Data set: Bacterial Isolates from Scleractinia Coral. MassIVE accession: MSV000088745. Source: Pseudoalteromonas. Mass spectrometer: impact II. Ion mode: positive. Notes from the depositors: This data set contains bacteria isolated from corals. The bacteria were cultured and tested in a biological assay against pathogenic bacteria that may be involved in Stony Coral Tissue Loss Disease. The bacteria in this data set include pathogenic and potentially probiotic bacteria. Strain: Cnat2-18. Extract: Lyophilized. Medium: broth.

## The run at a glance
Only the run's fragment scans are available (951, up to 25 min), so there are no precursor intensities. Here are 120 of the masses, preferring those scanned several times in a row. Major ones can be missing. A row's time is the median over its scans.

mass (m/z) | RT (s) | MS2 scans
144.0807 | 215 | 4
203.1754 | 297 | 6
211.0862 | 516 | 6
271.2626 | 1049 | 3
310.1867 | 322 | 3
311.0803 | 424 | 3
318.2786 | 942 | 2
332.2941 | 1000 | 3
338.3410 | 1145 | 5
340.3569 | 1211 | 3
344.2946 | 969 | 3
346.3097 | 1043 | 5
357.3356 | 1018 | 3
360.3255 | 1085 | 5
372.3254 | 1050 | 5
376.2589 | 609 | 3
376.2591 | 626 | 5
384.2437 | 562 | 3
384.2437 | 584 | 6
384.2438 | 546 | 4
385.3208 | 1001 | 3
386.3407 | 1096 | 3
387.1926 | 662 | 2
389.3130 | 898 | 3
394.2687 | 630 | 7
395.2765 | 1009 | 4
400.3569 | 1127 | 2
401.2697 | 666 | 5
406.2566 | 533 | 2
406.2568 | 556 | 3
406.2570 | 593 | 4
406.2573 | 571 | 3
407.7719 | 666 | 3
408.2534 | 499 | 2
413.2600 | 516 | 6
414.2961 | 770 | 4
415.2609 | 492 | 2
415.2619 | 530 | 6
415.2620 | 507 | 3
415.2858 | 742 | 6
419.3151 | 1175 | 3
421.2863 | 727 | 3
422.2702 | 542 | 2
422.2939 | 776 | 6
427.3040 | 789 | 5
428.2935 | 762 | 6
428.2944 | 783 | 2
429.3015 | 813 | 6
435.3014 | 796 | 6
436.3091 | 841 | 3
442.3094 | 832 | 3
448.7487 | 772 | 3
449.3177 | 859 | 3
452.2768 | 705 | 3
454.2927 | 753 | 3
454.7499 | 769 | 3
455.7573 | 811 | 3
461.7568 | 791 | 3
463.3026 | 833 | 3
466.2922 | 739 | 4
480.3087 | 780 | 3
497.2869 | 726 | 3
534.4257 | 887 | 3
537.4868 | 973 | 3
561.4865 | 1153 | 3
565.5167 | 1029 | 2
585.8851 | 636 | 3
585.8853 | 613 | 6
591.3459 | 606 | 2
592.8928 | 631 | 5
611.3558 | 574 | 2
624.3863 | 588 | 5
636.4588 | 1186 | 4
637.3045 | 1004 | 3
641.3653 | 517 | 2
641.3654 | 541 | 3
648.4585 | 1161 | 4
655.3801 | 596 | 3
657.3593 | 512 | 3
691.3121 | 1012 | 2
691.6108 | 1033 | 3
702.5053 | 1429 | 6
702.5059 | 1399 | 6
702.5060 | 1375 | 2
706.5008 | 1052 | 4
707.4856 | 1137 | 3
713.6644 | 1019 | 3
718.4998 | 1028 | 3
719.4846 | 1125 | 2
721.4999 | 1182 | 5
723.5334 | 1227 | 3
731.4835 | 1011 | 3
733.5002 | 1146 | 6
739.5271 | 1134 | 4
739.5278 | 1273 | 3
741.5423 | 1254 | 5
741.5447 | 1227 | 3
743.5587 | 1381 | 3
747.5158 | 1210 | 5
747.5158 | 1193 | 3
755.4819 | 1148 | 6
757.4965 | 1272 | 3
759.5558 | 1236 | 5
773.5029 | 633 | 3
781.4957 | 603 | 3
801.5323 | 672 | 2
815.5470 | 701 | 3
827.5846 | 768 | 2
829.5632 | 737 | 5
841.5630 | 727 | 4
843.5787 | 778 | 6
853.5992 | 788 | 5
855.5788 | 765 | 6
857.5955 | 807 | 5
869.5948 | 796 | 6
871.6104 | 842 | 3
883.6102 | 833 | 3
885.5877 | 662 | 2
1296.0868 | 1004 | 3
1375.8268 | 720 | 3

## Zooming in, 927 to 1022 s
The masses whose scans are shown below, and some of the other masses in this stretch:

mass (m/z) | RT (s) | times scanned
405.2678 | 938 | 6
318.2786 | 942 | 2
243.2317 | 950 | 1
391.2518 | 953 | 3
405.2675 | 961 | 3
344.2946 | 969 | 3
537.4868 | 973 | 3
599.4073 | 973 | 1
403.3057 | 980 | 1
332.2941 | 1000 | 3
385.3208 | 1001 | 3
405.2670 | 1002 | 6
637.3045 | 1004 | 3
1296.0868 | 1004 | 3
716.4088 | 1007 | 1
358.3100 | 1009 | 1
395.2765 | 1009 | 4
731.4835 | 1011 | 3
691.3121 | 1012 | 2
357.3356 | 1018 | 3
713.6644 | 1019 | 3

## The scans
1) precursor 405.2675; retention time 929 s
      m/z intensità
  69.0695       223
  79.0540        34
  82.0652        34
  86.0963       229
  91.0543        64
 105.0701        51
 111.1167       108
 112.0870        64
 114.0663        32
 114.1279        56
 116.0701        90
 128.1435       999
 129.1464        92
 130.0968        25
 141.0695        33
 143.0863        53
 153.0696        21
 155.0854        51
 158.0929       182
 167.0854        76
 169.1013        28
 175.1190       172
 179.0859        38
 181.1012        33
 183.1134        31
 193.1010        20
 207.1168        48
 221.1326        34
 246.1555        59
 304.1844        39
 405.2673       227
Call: Fragments with one fitting formula: 155.0854 C12H11+, 128.1435 C8H18N+, 116.0701 C5H10NO2+, 114.1279 C7H16N+, 112.0870 C5H10N3+, 111.1167 C8H15+, 105.0701 C8H9+, 91.0543 C7H7+, 86.0963 C5H12N+, 69.0695 C5H9+.

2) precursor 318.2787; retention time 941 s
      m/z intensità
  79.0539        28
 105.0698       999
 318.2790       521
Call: Composition C21H36NO+; not identified further. This scan alone may not settle the call.
Annotated peaks: 105.0698 C8H9+; 318.2790 C21H36NO+ precursor

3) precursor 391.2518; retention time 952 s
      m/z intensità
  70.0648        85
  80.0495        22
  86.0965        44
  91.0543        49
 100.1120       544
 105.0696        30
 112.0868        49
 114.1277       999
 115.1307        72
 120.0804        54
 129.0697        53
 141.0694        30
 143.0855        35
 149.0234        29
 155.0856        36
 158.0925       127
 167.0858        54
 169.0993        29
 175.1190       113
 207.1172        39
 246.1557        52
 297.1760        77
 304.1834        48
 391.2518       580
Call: Fragments with one fitting formula: 167.0858 C13H11+, 158.0925 C6H12N3O2+, 129.0697 C10H9+, 120.0804 C8H10N+, 114.1277 C7H16N+, 100.1120 C6H14N+, 70.0648 C4H8N+.

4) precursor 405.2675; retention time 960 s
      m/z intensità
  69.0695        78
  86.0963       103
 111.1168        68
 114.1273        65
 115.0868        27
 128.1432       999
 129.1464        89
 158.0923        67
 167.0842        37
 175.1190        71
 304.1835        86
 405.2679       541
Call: Ranked ion formulas (unconfirmed): C22H37N4OS+ 0.21. Fragments with one fitting formula: 158.0923 C6H12N3O2+, 128.1432 C8H18N+, 114.1273 C7H16N+, 111.1168 C8H15+, 86.0963 C5H12N+, 69.0695 C5H9+.

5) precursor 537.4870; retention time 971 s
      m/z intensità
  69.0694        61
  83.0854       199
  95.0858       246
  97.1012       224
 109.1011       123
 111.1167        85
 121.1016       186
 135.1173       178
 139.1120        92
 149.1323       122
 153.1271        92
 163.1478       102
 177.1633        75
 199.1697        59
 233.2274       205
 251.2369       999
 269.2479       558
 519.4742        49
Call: Composition C34H65O4+; not identified further.
Annotated peaks: 69.0694 C5H9+; 83.0854 C6H11+; 95.0858 C7H11+; 97.1012 C7H13+; 109.1011 C8H13+; 111.1167 C8H15+; 121.1016 C9H13+; 135.1173 C10H15+; 139.1120 C9H15O+; 149.1323 C11H17+; 153.1271 C10H17O+; 163.1478 C12H19+; 177.1633 C13H21+; 199.1697 C12H23O2+; 251.2369 C17H31O+; 269.2479 C17H33O2+

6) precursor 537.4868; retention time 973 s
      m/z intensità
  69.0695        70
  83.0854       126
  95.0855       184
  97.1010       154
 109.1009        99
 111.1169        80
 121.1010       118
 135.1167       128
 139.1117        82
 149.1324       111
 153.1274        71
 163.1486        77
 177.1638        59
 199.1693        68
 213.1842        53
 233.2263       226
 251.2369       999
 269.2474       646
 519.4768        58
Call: Composition C34H65O4+; not identified further. Class: Fatty Acyls.
Annotated peaks: 69.0695 C5H9+; 83.0854 C6H11+; 95.0855 C7H11+; 97.1010 C7H13+; 109.1009 C8H13+; 111.1169 C8H15+; 121.1010 C9H13+; 135.1167 C10H15+; 139.1117 C9H15O+; 149.1324 C11H17+; 153.1274 C10H17O+; 163.1486 C12H19+; 177.1638 C13H21+; 199.1693 C12H23O2+; 213.1842 C13H25O2+; 233.2263 C17H29+; 251.2369 C17H31O+; 269.2474 C17H33O2+; 519.4768 C34H63O3+ loss of H2O

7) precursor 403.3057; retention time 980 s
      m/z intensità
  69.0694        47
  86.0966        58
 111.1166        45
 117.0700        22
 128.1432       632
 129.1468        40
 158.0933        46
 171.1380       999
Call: Ranked ion formulas (unconfirmed): C23H39N4O2+ 0.55. The first would be C23H38N4O2 as [M+H]+. Under C23H39N4O2+: fragments: 171.1380 C10H19O2+, 158.0933 C6H12N3O2+, 128.1432 C8H18N+, 111.1166 C8H15+, 86.0966 C5H12N+, 69.0694 C5H9+.

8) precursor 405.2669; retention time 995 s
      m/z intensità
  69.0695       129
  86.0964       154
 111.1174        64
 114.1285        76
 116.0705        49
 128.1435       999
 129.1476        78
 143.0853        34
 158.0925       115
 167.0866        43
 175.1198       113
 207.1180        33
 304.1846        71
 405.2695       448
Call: Fragments with one fitting formula: 158.0925 C6H12N3O2+, 128.1435 C8H18N+, 86.0964 C5H12N+, 69.0695 C5H9+.

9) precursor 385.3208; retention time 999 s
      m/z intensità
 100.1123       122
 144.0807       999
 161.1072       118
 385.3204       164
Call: Likely formula C25H40N2O ([M+H]+, ion C25H41N2O+). Class: Indoles and derivatives.
Annotated peaks: 100.1123 C6H14N+; 144.0807 C10H10N+; 161.1072 C10H13N2+; 385.3204 C25H41N2O+ precursor

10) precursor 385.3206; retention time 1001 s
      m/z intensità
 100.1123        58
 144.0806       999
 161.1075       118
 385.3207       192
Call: Likely formula C25H40N2O ([M+H]+, ion C25H41N2O+).
Annotated peaks: 100.1123 C6H14N+; 144.0806 C10H10N+; 161.1075 C10H13N2+; 385.3207 C25H41N2O+ precursor

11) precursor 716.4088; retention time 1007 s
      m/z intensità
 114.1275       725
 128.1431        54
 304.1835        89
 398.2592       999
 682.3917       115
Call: Fragments with one fitting formula: 128.1431 C8H18N+, 114.1275 C7H16N+.

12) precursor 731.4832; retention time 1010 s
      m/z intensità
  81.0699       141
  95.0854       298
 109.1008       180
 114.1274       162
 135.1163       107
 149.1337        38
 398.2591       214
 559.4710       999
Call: Likely formula C39H71O10P ([M+H]+, ion C39H72O10P+). Class: Glycerophospholipids.
Annotated peaks: 81.0699 C6H9+; 95.0854 C7H11+; 109.1008 C8H13+; 135.1163 C10H15+; 559.4710 C36H63O4+

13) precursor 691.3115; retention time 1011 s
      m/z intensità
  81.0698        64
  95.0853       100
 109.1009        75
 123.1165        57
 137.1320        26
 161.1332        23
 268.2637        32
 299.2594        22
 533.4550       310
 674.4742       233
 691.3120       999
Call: Fragments with one fitting formula: 137.1320 C10H17+, 123.1165 C9H15+, 109.1009 C8H13+, 95.0853 C7H11+, 81.0698 C6H9+.

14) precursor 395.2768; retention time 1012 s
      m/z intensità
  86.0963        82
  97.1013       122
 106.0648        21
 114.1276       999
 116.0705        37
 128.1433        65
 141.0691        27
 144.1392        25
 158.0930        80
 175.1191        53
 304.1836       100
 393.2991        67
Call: Fragments with one fitting formula: 128.1433 C8H18N+, 114.1276 C7H16N+, 97.1013 C7H13+, 86.0963 C5H12N+.

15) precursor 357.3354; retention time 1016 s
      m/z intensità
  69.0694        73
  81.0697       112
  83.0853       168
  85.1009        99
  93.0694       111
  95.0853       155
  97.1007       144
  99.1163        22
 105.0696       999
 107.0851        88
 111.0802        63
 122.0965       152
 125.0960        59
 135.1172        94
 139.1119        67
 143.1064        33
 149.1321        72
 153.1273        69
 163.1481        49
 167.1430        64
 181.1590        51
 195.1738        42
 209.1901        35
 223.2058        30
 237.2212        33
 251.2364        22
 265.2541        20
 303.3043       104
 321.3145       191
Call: Likely formula C22H44O3 ([M+H]+, ion C22H45O3+).
Structure candidates for C22H44O3 [M+H]+, most likely first: 22-hydroxydocosanoate, O=C(O)CCCCCCCCCCCCCCCCCCCCCO, p=18%; 9-hydroxydocosanoic acid, CCCCCCCCCCCCCC(O)CCCCCCCC(=O)O, p=7%; 12-hydroxydocosanoic acid, CCCCCCCCCCC(O)CCCCCCCCCCC(=O)O (in silico), p=3%; something else, p=72%
Annotated peaks: 69.0694 C5H9+; 81.0697 C6H9+; 83.0853 C6H11+; 85.1009 C6H13+; 93.0694 C7H9+; 95.0853 C7H11+; 97.1007 C7H13+; 105.0696 C8H9+; 107.0851 C8H11+; 111.0802 C7H11O+; 125.0960 C8H13O+; 135.1172 C10H15+; 139.1119 C9H15O+; 149.1321 C11H17+; 153.1273 C10H17O+; 163.1481 C12H19+; 167.1430 C11H19O+; 181.1590 C12H21O+; 195.1738 C13H23O+; 303.3043 C22H39+ loss of 3 H2O; 321.3145 C22H41O+ loss of 2 H2O

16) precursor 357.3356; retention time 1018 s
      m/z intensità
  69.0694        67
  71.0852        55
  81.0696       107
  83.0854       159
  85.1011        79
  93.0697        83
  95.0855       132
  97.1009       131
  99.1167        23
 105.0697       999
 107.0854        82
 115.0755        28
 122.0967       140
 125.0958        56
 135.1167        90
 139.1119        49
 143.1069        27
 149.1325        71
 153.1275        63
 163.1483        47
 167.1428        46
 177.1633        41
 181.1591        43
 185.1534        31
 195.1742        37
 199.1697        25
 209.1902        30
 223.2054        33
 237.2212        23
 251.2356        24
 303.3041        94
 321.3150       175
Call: Composition C22H45O3+; not identified further. Class: Fatty Acyls.
Annotated peaks: 69.0694 C5H9+; 71.0852 C5H11+; 81.0696 C6H9+; 83.0854 C6H11+; 85.1011 C6H13+; 93.0697 C7H9+; 95.0855 C7H11+; 97.1009 C7H13+; 105.0697 C8H9+; 107.0854 C8H11+; 125.0958 C8H13O+; 135.1167 C10H15+; 139.1119 C9H15O+; 149.1325 C11H17+; 153.1275 C10H17O+; 163.1483 C12H19+; 167.1428 C11H19O+; 177.1633 C13H21+; 181.1591 C12H21O+; 303.3041 C22H39+ loss of 3 H2O; 321.3150 C22H41O+ loss of 2 H2O

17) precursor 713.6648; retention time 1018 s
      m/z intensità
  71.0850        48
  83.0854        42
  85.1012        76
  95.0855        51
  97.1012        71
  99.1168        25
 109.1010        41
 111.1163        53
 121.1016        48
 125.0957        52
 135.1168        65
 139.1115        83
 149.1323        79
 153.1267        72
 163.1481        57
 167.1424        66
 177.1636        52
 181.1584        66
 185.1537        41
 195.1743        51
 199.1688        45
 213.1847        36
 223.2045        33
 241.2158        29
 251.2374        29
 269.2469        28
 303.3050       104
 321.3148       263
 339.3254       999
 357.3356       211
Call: Appears at about the same time as scan 15, and together they fit one molecule, C22H44O3, as [M+H]+ there and [2M+H]+ here. The ion is then C44H89O6+.
Annotated peaks: 71.0850 C5H11+; 83.0854 C6H11+; 85.1012 C6H13+; 95.0855 C7H11+; 97.1012 C7H13+; 109.1010 C8H13+; 111.1163 C8H15+; 121.1016 C9H13+; 125.0957 C8H13O+; 135.1168 C10H15+; 139.1115 C9H15O+; 149.1323 C11H17+; 153.1267 C10H17O+; 163.1481 C12H19+; 167.1424 C11H19O+; 177.1636 C13H21+; 181.1584 C12H21O+; 185.1537 C11H21O2+; 195.1743 C13H23O+; 199.1688 C12H23O2+; 303.3050 C22H39+; 321.3148 C22H41O+; 339.3254 C22H43O2+; 357.3356 C22H45O3+

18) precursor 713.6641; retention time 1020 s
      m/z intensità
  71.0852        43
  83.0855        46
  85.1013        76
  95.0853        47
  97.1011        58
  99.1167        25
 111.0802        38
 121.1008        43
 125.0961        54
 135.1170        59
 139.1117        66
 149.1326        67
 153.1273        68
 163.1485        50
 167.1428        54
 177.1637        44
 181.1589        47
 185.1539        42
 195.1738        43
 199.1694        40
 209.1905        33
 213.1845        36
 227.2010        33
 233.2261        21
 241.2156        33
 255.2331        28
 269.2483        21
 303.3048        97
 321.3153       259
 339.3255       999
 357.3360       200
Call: Appears at about the same time as scan 15, and together they fit one molecule, C22H44O3, as [M+H]+ there and [2M+H]+ here. So this ion is probably C44H89O6+.
Annotated peaks: 71.0852 C5H11+; 83.0855 C6H11+; 85.1013 C6H13+; 95.0853 C7H11+; 97.1011 C7H13+; 121.1008 C9H13+; 125.0961 C8H13O+; 135.1170 C10H15+; 139.1117 C9H15O+; 149.1326 C11H17+; 153.1273 C10H17O+; 163.1485 C12H19+; 167.1428 C11H19O+; 177.1637 C13H21+; 181.1589 C12H21O+; 185.1539 C11H21O2+; 195.1738 C13H23O+; 303.3048 C22H39+; 321.3153 C22H41O+; 339.3255 C22H43O2+; 357.3360 C22H45O3+

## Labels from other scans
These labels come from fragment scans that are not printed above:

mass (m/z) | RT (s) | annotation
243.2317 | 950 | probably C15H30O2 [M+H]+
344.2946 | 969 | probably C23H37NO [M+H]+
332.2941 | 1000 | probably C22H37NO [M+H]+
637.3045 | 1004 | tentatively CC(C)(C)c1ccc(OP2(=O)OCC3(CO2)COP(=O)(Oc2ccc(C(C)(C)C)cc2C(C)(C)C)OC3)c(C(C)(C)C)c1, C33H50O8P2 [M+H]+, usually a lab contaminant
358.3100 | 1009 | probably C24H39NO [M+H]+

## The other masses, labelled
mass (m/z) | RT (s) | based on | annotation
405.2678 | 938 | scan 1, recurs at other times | unknown (perhaps background, or a peak's tail)
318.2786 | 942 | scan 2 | probably C21H36NO+
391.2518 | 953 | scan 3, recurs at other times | unknown (perhaps background, or a peak's tail)
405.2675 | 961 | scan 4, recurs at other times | unknown (perhaps background, or a peak's tail)
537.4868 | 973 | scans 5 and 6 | C34H65O4+
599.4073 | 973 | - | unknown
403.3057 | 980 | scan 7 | unknown
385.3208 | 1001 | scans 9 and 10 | probably C25H40N2O [M+H]+
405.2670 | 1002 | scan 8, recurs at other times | unknown (perhaps background, or a peak's tail)
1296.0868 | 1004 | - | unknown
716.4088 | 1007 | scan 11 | unknown
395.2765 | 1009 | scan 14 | unknown
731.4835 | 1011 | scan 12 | probably C39H71O10P [M+H]+
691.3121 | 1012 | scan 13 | unknown
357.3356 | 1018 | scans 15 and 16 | probably C22H44O3 [M+H]+
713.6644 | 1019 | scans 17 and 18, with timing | probably [2M+H]+ of the molecule that gives 357.3356 (C22H44O3)

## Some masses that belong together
- At 1018 s, 2 masses probably come from one molecule, C22H44O3: 357.3356 [M+H]+ and 713.6644 [2M+H]+.